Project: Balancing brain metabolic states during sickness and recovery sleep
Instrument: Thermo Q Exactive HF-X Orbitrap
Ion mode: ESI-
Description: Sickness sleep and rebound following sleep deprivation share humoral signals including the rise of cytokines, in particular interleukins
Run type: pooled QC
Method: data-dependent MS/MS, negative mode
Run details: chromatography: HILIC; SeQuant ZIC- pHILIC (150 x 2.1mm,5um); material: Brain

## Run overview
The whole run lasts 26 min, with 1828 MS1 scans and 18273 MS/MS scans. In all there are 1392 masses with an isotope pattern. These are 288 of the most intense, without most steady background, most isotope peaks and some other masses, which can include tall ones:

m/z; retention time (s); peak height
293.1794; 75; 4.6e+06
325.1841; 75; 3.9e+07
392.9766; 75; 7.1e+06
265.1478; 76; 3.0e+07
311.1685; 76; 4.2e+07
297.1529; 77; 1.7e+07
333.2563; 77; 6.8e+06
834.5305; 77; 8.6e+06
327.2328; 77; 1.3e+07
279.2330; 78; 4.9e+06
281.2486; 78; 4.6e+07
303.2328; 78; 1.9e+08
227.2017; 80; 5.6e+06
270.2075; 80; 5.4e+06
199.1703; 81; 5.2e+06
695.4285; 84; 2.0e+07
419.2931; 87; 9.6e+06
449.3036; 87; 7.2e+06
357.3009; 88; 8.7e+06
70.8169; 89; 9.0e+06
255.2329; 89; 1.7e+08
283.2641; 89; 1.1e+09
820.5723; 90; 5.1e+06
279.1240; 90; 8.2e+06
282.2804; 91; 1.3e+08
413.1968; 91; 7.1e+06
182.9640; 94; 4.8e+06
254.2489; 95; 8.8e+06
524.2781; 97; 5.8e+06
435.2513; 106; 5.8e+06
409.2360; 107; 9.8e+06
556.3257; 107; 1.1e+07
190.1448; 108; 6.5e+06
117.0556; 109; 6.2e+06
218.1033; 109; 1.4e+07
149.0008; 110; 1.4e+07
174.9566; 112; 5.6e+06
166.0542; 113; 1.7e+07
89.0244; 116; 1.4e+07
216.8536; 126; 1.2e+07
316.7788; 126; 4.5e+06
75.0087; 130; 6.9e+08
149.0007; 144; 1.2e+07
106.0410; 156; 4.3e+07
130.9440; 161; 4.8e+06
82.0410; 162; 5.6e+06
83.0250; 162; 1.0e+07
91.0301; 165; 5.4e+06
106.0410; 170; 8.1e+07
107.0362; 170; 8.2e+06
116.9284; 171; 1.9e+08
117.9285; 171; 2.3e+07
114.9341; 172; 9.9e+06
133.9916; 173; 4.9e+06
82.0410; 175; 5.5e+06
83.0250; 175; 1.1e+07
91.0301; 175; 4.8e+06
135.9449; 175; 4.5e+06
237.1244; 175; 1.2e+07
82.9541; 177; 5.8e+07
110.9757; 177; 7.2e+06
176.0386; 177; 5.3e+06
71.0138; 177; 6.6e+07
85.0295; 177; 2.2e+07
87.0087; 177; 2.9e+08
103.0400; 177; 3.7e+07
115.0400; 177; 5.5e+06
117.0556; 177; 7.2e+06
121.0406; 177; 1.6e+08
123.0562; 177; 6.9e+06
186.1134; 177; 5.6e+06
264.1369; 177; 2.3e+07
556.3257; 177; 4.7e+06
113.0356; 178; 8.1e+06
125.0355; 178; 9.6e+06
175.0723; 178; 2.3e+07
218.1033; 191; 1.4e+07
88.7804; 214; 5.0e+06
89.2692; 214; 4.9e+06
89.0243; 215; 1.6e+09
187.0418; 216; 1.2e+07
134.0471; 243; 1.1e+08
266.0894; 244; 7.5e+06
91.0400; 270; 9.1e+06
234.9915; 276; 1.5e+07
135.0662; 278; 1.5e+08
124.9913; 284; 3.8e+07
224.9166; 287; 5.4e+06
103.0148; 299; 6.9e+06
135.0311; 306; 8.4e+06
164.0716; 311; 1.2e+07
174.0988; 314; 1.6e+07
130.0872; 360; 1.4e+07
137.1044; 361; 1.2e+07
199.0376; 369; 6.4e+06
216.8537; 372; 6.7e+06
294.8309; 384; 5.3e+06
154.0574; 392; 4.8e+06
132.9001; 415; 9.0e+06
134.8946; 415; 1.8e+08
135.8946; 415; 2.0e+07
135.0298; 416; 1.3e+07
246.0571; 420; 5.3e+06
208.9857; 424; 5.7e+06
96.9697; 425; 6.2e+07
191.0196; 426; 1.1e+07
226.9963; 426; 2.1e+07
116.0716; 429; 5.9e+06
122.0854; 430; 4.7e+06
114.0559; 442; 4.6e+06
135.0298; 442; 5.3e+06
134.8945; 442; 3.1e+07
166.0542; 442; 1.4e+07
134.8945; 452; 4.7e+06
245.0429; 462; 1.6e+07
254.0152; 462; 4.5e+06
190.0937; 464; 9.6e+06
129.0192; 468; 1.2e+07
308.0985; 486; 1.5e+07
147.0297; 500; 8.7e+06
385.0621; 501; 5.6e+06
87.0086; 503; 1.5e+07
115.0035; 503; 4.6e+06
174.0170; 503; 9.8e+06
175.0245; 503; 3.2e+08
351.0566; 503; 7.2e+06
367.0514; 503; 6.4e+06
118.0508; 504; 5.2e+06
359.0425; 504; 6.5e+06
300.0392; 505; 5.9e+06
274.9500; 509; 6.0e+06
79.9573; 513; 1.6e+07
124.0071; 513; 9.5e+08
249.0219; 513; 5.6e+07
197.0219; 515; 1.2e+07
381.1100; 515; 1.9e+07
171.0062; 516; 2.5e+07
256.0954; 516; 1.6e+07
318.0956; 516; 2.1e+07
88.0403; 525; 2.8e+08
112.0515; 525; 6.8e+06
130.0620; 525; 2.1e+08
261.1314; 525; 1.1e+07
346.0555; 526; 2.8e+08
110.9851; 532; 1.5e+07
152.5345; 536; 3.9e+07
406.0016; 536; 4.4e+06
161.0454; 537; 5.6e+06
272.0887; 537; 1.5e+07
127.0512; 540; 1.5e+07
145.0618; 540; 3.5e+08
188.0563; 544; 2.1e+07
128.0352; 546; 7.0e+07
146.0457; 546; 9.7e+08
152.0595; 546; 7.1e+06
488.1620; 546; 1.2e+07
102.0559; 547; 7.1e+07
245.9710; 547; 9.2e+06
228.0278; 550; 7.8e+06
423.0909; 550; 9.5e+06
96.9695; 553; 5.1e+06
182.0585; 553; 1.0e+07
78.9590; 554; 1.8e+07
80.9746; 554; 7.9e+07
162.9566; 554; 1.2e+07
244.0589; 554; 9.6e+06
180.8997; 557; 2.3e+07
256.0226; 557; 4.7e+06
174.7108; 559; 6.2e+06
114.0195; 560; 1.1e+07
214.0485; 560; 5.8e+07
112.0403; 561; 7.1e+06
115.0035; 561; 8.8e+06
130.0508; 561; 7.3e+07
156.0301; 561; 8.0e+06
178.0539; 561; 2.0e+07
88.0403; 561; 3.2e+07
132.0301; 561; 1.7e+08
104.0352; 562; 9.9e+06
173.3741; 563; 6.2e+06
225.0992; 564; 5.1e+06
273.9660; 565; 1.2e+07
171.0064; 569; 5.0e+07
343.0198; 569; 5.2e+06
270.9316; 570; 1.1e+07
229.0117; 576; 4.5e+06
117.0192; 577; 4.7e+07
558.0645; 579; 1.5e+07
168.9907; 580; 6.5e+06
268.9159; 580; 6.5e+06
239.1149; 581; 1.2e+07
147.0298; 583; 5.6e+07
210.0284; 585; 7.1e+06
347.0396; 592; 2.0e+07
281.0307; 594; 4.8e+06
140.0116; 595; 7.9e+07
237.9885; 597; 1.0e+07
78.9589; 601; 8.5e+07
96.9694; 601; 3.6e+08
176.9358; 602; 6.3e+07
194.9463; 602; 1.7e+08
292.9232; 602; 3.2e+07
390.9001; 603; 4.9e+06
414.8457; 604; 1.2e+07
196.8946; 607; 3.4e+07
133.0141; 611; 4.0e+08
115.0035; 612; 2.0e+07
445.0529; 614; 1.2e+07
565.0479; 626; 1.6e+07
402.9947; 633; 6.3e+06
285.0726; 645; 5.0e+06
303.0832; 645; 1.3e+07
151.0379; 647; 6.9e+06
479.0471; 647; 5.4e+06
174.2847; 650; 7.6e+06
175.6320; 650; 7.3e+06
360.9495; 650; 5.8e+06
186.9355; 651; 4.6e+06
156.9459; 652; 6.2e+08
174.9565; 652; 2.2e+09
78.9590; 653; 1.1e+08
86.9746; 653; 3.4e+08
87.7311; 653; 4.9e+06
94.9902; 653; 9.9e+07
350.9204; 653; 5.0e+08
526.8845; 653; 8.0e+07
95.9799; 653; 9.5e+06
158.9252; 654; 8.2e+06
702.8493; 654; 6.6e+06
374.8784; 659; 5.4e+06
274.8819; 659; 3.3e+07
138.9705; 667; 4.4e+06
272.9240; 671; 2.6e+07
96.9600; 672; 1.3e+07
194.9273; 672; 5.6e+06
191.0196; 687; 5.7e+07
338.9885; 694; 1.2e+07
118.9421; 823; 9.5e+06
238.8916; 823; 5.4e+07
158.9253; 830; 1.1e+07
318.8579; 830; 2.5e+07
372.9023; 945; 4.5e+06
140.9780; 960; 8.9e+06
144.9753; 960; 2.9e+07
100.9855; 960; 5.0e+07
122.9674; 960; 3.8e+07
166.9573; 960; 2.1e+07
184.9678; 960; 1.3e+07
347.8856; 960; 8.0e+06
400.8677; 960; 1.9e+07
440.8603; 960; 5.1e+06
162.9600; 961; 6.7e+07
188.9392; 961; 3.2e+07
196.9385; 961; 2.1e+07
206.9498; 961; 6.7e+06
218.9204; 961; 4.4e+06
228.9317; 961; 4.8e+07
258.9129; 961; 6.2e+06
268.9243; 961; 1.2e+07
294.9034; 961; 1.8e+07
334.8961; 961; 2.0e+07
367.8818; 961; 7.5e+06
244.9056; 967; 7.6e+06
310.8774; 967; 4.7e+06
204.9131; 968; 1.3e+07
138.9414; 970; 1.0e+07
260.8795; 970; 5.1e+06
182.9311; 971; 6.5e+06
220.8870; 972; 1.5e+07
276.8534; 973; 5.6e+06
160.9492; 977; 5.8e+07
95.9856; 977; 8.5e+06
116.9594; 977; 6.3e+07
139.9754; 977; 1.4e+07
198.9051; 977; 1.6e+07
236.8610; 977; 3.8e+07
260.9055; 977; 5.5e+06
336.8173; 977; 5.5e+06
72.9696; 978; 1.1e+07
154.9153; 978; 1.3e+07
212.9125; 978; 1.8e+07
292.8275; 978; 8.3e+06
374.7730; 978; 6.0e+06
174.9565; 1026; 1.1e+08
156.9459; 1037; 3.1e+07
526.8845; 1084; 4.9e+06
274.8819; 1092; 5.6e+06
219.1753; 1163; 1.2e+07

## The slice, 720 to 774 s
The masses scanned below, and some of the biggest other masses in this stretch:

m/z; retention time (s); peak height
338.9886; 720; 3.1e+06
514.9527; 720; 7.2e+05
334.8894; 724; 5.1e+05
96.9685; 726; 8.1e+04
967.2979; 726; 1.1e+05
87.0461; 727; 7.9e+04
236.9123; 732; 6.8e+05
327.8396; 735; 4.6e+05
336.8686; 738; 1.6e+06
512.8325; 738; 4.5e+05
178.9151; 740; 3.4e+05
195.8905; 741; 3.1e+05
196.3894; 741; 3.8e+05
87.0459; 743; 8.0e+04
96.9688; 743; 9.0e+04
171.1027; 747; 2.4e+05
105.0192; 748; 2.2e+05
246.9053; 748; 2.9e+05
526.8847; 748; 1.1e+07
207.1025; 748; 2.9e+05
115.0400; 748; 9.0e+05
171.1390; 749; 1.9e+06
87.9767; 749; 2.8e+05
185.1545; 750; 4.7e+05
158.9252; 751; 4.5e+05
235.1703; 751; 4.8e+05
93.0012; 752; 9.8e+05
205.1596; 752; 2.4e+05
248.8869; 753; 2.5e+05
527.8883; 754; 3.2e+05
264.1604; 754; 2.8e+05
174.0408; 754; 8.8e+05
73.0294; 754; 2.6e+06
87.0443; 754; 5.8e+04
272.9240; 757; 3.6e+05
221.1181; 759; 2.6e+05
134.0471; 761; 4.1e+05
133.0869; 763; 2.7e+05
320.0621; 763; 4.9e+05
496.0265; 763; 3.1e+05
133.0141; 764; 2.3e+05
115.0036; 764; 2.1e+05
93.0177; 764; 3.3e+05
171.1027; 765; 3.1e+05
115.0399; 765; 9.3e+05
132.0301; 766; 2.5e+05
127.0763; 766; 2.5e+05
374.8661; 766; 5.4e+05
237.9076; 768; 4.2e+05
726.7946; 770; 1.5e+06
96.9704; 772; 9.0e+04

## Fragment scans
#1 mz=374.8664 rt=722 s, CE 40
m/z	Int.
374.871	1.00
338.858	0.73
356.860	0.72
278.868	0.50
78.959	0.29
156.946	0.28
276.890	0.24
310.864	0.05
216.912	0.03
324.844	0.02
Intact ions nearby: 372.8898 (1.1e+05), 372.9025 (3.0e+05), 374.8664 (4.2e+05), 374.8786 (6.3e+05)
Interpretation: Likely inorganic or metal-containing ion. Confidence 0.80. The spectrum may be mixed.

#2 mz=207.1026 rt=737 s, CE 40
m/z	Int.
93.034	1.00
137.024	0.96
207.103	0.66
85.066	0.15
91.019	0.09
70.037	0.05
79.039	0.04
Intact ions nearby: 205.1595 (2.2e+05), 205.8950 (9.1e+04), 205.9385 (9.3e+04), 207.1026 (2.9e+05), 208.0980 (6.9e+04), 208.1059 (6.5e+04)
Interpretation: C12H15O3-; most likely C12H16O3 as [M-H]-. No structure assigned. Confidence 1.00.
Structure candidates for C12H16O3 [M-H]-, most likely first:
  0.32 Isoamyl salicylate, CC(C)CCOC(=O)c1ccccc1O
  0.21 Amyl salicylate, CCCCCOC(=O)c1ccccc1O
  0.04 2-methylbutyl 2-hydroxybenzoate, CCC(C)COC(=O)c1ccccc1O
  0.43 other
Annotated peaks:
  85.066 = C5H9O-
  93.034 = C6H5O-
  137.024 = C7H5O3- (C5H10 lost)
  207.103 = C12H15O3- precursor

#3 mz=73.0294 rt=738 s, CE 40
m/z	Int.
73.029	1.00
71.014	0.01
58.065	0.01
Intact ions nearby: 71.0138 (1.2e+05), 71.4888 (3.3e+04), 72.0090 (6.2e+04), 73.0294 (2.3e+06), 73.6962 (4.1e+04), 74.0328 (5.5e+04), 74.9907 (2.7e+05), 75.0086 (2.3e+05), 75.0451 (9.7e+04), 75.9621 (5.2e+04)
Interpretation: The ion is C3H5O2-. May be an in-source fragment.

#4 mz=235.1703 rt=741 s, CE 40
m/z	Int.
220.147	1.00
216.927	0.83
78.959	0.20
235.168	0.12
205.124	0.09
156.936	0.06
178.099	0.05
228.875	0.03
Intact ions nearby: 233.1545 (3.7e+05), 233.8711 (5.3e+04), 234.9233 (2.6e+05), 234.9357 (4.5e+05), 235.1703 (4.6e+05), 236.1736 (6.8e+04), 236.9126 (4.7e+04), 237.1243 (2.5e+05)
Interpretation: C15H23O2-; most likely C15H24O2 as [M-H]-. No structure assigned. The spectrum may be mixed.

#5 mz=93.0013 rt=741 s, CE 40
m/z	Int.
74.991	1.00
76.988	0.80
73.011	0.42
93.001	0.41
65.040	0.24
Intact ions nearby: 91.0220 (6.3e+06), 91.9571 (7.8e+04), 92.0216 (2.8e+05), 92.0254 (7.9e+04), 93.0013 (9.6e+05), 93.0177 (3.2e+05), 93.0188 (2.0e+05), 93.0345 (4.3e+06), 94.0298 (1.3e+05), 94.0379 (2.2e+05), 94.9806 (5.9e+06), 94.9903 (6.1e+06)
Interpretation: Ion formula probably C2H5O2S-. This ion alone may not settle the call. The spectrum may be mixed.

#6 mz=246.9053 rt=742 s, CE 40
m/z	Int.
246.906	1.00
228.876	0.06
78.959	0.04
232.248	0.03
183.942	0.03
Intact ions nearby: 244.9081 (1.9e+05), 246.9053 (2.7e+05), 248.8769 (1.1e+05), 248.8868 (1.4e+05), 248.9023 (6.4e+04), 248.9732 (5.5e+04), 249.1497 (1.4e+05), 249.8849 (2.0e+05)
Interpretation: Likely inorganic or metal-containing ion. Confidence 0.65.

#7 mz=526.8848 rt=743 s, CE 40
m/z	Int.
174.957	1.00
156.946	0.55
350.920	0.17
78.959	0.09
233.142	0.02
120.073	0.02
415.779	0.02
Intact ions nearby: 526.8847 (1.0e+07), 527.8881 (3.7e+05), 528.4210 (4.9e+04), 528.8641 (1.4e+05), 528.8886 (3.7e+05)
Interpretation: Likely inorganic or metal-containing ion. Confidence 0.80.

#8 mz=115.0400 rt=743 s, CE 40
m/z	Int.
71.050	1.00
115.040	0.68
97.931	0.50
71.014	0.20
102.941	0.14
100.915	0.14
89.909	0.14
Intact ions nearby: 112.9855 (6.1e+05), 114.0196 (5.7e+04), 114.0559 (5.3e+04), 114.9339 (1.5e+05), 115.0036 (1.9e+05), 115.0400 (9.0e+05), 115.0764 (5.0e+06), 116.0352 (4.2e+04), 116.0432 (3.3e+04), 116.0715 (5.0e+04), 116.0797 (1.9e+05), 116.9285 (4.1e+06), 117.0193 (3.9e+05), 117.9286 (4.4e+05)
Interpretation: C5H7O3-; most likely C5H8O3 as [M-H]-. No structure assigned. Confidence 0.96.
Structure candidates for C5H8O3 [M-H]-, most likely first:
  0.21 Levulinic acid, CC(=O)CCC(=O)O
  0.06 3-Oxopentanoic acid, CCC(=O)CC(=O)O
  0.05 5-oxopentanoate, O=CCCCC(=O)O
  0.68 other
Annotated peaks:
  71.014 = C3H3O2- (C2H4O lost)
  71.050 = C4H7O- (CO2 lost)
  115.040 = C5H7O3- precursor

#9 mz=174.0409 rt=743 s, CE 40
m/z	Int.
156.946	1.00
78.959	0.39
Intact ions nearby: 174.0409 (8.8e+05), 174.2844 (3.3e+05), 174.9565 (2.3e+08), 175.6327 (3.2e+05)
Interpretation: Ion formula probably C6H8NO5-. Some main peaks are unassigned, so the spectrum may be mixed.

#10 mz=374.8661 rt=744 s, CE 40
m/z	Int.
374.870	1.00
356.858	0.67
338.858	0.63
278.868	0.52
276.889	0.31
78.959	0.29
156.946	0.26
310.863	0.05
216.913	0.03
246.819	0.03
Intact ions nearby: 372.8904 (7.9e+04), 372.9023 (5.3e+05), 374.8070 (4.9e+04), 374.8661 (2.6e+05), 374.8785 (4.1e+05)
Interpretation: Likely inorganic or metal-containing ion. Confidence 0.80. The spectrum may be mixed.

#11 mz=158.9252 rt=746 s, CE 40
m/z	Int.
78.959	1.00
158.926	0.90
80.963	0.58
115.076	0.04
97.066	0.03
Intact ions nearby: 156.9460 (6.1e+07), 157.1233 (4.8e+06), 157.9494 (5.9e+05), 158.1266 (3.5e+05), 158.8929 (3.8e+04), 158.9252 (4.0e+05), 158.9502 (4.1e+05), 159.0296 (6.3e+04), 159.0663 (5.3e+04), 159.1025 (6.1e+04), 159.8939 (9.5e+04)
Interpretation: Likely inorganic or metal-containing ion. Confidence 0.80. The spectrum may be mixed.

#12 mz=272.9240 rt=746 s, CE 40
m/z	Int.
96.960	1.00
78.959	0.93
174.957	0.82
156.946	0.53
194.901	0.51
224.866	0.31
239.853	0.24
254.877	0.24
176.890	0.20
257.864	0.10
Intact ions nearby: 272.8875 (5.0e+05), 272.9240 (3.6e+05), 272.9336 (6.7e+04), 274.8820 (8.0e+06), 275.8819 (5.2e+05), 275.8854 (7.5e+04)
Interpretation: Likely inorganic or metal-containing ion. Confidence 0.80. The spectrum may be mixed.

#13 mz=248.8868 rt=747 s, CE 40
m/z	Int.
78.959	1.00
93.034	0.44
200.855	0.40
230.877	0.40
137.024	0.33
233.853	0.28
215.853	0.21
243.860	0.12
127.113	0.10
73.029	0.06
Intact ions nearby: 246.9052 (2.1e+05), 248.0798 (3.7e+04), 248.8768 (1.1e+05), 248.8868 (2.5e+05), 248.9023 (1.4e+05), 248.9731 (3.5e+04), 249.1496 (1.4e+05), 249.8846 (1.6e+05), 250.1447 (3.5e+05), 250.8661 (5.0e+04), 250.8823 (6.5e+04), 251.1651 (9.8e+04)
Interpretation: Likely inorganic or metal-containing ion. Confidence 0.80. The spectrum may be mixed.

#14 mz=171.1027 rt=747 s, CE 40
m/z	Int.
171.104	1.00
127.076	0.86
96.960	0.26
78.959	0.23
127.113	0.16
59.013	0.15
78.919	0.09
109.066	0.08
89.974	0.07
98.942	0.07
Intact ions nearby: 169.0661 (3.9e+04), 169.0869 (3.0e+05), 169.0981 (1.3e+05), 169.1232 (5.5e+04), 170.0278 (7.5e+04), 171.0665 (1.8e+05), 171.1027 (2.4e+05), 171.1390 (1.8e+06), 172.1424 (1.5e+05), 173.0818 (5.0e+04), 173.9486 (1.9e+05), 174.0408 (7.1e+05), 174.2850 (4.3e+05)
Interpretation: The ion is C9H15O3-. Confidence 0.99.
Annotated peaks:
  59.013 = C2H3O2-
  109.066 = C7H9O- (C2H6O2 lost)
  127.076 = C7H11O2- (C2H4O lost)
  127.113 = C8H15O- (CO2 lost)
  171.104 = C9H15O3- precursor

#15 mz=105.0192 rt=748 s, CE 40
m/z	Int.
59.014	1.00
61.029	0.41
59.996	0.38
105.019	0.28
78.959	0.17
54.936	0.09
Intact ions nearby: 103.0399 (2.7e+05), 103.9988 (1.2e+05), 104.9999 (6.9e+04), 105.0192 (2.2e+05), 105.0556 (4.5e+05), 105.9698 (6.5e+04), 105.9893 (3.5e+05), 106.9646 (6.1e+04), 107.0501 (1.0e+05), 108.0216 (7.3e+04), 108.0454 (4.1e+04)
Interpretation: The ion is C3H5O4-. Confidence 1.00.
Annotated peaks:
  59.014 = C2H3O2- (CH2O2 lost)
  61.029 = C2H5O2- (CO2 lost)
  105.019 = C3H5O4- precursor

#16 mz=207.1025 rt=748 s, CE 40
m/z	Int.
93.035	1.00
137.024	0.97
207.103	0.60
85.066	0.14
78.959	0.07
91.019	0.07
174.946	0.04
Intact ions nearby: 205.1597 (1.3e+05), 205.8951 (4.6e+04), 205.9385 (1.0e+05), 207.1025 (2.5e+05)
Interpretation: C12H15O3-; most likely C12H16O3 as [M-H]-. No structure assigned. Confidence 1.00.
Structure candidates for C12H16O3 [M-H]-, most likely first:
  0.32 Isoamyl salicylate, CC(C)CCOC(=O)c1ccccc1O
  0.21 Amyl salicylate, CCCCCOC(=O)c1ccccc1O
  0.04 2-methylbutyl 2-hydroxybenzoate, CCC(C)COC(=O)c1ccccc1O
  0.43 other
Annotated peaks:
  85.066 = C5H9O-
  93.035 = C6H5O-
  137.024 = C7H5O3- (C5H10 lost)
  207.103 = C12H15O3- precursor

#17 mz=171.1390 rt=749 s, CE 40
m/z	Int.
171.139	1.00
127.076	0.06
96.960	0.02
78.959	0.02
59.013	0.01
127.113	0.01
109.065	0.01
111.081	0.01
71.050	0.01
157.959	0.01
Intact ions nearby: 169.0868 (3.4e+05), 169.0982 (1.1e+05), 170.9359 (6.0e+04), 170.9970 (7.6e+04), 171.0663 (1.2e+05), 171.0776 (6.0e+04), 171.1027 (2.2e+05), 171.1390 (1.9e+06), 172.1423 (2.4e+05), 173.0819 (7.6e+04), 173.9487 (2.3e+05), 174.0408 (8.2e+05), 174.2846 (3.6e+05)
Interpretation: C10H19O2-; most likely C10H20O2 as [M-H]-. No structure assigned. Confidence 0.96.
Annotated peaks:
  59.013 = C2H3O2-
  71.050 = C4H7O-
  109.065 = C7H9O-
  111.081 = C7H11O- (C3H8O lost)
  127.076 = C7H11O2- (C3H8 lost)
  127.113 = C8H15O- (C2H4O lost)
  171.139 = C10H19O2- precursor

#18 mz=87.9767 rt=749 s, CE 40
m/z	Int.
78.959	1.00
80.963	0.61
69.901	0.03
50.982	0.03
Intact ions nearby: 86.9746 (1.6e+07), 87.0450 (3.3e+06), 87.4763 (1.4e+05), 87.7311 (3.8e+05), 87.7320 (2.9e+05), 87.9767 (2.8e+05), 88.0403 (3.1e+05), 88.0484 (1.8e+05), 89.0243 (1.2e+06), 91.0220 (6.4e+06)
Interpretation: Likely inorganic or metal-containing ion. Confidence 0.65. The spectrum may be mixed.

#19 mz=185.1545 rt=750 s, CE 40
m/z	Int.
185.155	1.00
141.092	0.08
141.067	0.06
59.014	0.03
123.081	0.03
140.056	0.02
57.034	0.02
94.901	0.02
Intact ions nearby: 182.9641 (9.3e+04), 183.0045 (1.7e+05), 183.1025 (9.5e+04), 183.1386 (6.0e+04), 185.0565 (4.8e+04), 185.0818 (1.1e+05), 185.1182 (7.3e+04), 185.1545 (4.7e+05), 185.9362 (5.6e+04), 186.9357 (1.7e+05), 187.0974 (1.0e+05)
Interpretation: C11H21O2-; most likely C11H22O2 as [M-H]-. No structure assigned. Confidence 0.94.
Annotated peaks:
  57.034 = C3H5O-
  59.014 = C2H3O2-
  123.081 = C8H11O-
  141.092 = C8H13O2- (C3H8 lost)
  185.155 = C11H21O2- precursor

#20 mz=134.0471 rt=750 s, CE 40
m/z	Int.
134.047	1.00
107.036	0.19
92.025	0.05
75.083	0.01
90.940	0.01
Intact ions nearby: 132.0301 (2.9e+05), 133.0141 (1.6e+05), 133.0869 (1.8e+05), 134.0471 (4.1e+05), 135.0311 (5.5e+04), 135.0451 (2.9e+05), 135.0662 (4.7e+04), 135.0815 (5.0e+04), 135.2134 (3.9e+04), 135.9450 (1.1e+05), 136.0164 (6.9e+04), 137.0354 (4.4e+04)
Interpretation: The ion is C5H4N5-. Confidence 1.00.
Annotated peaks:
  92.025 = C4H2N3- (CH2N2 lost)
  107.036 = C4H3N4- (HCN lost)
  134.047 = C5H4N5- precursor

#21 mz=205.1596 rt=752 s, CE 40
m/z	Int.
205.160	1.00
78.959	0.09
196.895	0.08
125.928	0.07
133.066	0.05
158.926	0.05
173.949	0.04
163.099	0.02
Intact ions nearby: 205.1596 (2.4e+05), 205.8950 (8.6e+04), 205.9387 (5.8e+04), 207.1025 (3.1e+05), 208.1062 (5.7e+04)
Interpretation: C14H21O-; most likely C14H22O as [M-H]-. No structure assigned.

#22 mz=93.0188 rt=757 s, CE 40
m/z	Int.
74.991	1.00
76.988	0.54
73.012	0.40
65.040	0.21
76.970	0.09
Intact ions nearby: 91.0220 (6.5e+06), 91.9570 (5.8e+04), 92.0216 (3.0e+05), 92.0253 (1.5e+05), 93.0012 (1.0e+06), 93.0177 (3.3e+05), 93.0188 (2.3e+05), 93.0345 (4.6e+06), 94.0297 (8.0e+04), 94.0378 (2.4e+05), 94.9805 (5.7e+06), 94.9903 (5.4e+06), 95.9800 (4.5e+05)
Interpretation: Precursor loses HF to 73.012. Formula: undetermined. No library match. The spectrum may be mixed.

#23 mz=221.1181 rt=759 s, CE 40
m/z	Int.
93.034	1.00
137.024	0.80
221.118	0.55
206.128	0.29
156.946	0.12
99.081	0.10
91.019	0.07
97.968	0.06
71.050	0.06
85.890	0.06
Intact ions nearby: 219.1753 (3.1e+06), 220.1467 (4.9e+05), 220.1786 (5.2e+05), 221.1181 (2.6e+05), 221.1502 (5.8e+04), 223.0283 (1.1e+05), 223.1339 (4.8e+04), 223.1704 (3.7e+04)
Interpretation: [M-H]- of C13H18O3; a weak lead is Hexyl salicylate, CCCCCCOC(=O)c1ccccc1O or something close to it. Confidence 0.51.
Structure candidates for C13H18O3 [M-H]-, most likely first:
  0.39 Hexyl salicylate, CCCCCCOC(=O)c1ccccc1O
  0.61 other
Annotated peaks:
  71.050 = C4H7O-
  93.034 = C6H5O-
  99.081 = C6H11O-
  137.024 = C7H5O3- (C6H12 lost)
  221.118 = C13H17O3- precursor

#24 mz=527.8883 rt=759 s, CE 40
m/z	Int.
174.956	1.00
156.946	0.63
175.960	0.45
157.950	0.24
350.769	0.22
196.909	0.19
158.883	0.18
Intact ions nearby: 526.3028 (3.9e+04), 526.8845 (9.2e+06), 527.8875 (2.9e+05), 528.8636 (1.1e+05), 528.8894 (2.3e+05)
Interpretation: Likely inorganic or metal-containing ion. Confidence 0.80.

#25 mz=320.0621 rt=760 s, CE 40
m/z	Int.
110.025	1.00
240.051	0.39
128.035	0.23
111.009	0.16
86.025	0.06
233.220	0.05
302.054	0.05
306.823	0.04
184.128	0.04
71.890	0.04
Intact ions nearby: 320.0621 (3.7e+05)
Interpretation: C11H14NO10-; most likely C11H15NO10 as [M-H]-. No structure assigned. Confidence 0.98.
Structure candidates for C11H15NO10 [M-H]-, most likely first:
  0.47 O=C(O)CCC(NC(=O)CC(O)(CC(=O)O)C(=O)O)C(=O)O
  0.30 O=C(O)CCC(NC(=O)C(O)(CC(=O)O)CC(=O)O)C(=O)O
  0.23 other
Annotated peaks:
  86.025 = C3H4NO2-
  110.025 = C5H4NO2-
  111.009 = C5H3O3-
  128.035 = C5H6NO3-
  240.051 = C10H10NO6- (CH4O4 lost)

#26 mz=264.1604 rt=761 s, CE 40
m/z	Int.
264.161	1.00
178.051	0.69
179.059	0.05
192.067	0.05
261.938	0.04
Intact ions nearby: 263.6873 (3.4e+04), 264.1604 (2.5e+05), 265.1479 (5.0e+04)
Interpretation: C15H22NO3-; most likely C15H23NO3 as [M-H]-. No structure assigned. Confidence 0.99.
Annotated peaks:
  178.051 = C9H8NO3- (C6H14 lost)
  192.067 = C10H10NO3- (C5H12 lost)
  264.161 = C15H22NO3- precursor

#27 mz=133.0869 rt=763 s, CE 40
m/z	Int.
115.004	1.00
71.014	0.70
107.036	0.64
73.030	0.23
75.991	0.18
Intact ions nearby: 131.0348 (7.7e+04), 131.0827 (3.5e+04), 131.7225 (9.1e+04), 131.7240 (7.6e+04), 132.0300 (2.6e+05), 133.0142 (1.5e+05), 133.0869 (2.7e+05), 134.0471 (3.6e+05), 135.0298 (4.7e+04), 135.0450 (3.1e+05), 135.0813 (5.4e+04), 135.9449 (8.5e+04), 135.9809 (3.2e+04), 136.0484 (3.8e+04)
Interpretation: Ion formula probably C6H13O3-. Some main peaks are unassigned, so the spectrum may be mixed.

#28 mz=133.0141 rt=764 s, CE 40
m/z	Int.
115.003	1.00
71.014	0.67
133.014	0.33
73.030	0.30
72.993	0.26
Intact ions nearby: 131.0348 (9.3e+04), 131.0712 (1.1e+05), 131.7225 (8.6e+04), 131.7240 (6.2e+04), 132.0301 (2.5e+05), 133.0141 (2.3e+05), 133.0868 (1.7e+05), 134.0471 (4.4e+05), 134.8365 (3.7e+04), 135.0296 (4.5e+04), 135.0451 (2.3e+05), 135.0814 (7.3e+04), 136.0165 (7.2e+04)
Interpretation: The ion is C4H5O5-. Confidence 1.00.
Annotated peaks:
  71.014 = C3H3O2- (CH2O3 lost)
  72.993 = C2HO3- (C2H4O2 lost)
  115.003 = C4H3O4- (H2O lost)
  133.014 = C4H5O5- precursor

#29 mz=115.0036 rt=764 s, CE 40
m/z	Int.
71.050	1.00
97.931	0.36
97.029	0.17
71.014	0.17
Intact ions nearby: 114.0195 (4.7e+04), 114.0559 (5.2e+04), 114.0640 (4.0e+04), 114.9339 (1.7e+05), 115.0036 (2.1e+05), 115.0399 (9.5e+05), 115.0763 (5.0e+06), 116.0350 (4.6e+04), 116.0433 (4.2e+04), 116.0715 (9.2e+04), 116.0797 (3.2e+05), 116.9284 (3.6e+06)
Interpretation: The ion is C4H3O4-. The spectrum may be mixed.

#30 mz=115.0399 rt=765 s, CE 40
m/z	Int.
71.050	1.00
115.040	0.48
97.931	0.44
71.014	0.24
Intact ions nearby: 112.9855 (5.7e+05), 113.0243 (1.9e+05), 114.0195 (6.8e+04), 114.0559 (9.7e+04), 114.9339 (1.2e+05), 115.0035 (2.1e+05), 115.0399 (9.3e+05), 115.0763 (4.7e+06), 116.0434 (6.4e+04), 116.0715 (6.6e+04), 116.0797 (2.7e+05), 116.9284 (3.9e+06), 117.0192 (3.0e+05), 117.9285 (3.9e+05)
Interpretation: C5H7O3-; most likely C5H8O3 as [M-H]-. No structure assigned. Confidence 0.98.
Structure candidates for C5H8O3 [M-H]-, most likely first:
  0.21 Levulinic acid, CC(=O)CCC(=O)O
  0.06 3-Oxopentanoic acid, CCC(=O)CC(=O)O
  0.05 5-oxopentanoate, O=CCCCC(=O)O
  0.68 other
Annotated peaks:
  71.014 = C3H3O2- (C2H4O lost)
  71.050 = C4H7O- (CO2 lost)
  115.040 = C5H7O3- precursor

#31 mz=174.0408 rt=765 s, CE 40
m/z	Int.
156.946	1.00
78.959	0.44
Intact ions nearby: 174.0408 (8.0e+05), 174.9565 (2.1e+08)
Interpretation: Ion formula probably C6H8NO5-. Some main peaks are unassigned, so the spectrum may be mixed.

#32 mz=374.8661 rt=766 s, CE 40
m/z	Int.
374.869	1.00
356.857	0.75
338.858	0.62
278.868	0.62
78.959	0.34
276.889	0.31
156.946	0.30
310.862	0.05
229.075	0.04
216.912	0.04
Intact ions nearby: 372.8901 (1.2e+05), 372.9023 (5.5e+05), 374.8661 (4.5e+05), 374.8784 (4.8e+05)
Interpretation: Likely inorganic or metal-containing ion. Confidence 0.80. The spectrum may be mixed.

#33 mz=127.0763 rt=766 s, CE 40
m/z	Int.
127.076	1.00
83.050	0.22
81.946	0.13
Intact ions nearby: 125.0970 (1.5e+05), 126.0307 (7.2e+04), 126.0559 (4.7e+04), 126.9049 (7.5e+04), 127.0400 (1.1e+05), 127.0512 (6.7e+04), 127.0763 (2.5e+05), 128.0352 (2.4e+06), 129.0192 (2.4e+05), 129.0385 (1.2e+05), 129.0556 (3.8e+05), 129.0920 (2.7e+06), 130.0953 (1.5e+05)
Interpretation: The ion is C7H11O2-. May be an in-source fragment. Confidence 0.92.
Annotated peaks:
  83.050 = C5H7O- (C2H4O lost)
  127.076 = C7H11O2- precursor

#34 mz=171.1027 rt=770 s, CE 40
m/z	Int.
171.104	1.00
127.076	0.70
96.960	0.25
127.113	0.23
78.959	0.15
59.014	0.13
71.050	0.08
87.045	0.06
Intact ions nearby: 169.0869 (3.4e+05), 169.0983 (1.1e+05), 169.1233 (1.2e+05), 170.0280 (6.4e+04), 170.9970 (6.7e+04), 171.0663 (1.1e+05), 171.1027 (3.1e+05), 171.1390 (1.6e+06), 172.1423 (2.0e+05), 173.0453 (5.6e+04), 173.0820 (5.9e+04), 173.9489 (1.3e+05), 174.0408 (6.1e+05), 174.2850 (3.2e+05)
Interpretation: The ion is C9H15O3-. Confidence 0.99.
Annotated peaks:
  59.014 = C2H3O2-
  71.050 = C4H7O-
  87.045 = C4H7O2- (C5H8O lost)
  127.076 = C7H11O2- (C2H4O lost)
  127.113 = C8H15O- (CO2 lost)
  171.104 = C9H15O3- precursor

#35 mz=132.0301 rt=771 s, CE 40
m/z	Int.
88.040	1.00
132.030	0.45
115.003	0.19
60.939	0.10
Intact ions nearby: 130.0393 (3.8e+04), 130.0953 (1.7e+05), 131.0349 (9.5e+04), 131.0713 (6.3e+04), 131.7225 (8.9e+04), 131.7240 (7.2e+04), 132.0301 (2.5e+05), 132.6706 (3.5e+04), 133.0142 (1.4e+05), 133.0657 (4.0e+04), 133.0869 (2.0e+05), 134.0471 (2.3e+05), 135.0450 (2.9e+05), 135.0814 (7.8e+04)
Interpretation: The ion is C4H6NO4-. Confidence 1.00.
Annotated peaks:
  88.040 = C3H6NO2- (CO2 lost)
  115.003 = C4H3O4- (NH3 lost)
  132.030 = C4H6NO4- precursor

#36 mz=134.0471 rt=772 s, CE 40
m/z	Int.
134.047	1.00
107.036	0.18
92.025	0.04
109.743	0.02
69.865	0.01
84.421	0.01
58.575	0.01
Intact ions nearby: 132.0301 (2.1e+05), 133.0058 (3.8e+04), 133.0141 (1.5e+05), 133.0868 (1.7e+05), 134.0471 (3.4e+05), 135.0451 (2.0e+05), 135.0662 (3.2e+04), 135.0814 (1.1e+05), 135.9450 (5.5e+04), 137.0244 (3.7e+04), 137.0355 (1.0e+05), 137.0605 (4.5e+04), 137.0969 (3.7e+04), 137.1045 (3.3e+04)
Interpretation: The ion is C5H4N5-. Confidence 1.00.
Annotated peaks:
  92.025 = C4H2N3- (CH2N2 lost)
  107.036 = C4H3N4- (HCN lost)
  134.047 = C5H4N5- precursor

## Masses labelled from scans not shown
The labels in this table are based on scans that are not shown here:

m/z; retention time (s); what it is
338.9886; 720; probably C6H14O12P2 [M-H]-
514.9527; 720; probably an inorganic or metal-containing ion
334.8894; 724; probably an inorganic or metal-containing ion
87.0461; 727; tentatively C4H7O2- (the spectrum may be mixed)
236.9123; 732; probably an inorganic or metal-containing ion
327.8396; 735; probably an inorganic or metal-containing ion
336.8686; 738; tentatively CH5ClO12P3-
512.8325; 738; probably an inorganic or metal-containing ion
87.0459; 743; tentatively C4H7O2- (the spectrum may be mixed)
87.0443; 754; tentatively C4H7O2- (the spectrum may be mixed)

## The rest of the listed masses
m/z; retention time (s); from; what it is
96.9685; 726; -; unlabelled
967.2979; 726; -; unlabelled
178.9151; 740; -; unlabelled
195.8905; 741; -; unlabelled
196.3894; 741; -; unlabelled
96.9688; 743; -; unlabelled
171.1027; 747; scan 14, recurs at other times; C9H15O3- (perhaps background, or a peak's tail)
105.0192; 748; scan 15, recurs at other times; C3H5O4- (perhaps background, or a peak's tail)
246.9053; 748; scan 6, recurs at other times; probably an inorganic or metal-containing ion (perhaps background, or a peak's tail)
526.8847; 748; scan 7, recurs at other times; probably an inorganic or metal-containing ion (perhaps background, or a peak's tail)
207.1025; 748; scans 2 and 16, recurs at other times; probably C12H16O3 [M-H]- (perhaps background, or a peak's tail)
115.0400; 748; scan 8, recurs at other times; probably C5H8O3 [M-H]- (perhaps background, or a peak's tail)
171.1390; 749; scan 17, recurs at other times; probably C10H20O2 [M-H]- (perhaps background, or a peak's tail)
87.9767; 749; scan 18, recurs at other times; probably an inorganic or metal-containing ion (perhaps background, or a peak's tail)
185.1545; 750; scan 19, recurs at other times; probably C11H22O2 [M-H]- (perhaps background, or a peak's tail)
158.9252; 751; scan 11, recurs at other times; probably an inorganic or metal-containing ion (perhaps background, or a peak's tail)
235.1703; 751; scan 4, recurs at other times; probably C15H24O2 [M-H]- (the spectrum may be mixed) (perhaps background, or a peak's tail)
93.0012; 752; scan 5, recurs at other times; tentatively C2H5O2S- (the spectrum may be mixed) (perhaps background, or a peak's tail)
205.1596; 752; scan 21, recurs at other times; probably C14H22O [M-H]- (perhaps background, or a peak's tail)
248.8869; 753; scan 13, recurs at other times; probably an inorganic or metal-containing ion (perhaps background, or a peak's tail)
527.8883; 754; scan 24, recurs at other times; probably an inorganic or metal-containing ion (perhaps background, or a peak's tail)
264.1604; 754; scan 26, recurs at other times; probably C15H23NO3 [M-H]- (perhaps background, or a peak's tail)
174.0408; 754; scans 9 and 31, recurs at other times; tentatively C6H8NO5- (the spectrum may be mixed) (perhaps background, or a peak's tail)
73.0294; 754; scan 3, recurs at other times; probably C3H5O2- (perhaps background, or a peak's tail)
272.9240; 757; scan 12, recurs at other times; probably an inorganic or metal-containing ion (perhaps background, or a peak's tail)
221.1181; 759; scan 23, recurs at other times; tentatively Hexyl salicylate or an isomer, C13H18O3 [M-H]- (perhaps background, or a peak's tail)
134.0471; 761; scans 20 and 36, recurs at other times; C5H4N5- (perhaps background, or a peak's tail)
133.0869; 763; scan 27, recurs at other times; tentatively C6H13O3- (the spectrum may be mixed) (perhaps background, or a peak's tail)
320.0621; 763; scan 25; probably C11H15NO10 [M-H]-
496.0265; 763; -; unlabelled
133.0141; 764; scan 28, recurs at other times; C4H5O5- (perhaps background, or a peak's tail)
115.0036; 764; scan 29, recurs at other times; probably C4H3O4- (the spectrum may be mixed) (perhaps background, or a peak's tail)
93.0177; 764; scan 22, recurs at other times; unlabelled (perhaps background, or a peak's tail)
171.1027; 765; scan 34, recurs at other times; C9H15O3- (perhaps background, or a peak's tail)
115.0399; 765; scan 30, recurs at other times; probably C5H8O3 [M-H]- (perhaps background, or a peak's tail)
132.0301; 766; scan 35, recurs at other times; C4H6NO4- (perhaps background, or a peak's tail)
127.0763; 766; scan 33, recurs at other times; probably C7H11O2- (perhaps background, or a peak's tail)
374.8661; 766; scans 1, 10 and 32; probably an inorganic or metal-containing ion
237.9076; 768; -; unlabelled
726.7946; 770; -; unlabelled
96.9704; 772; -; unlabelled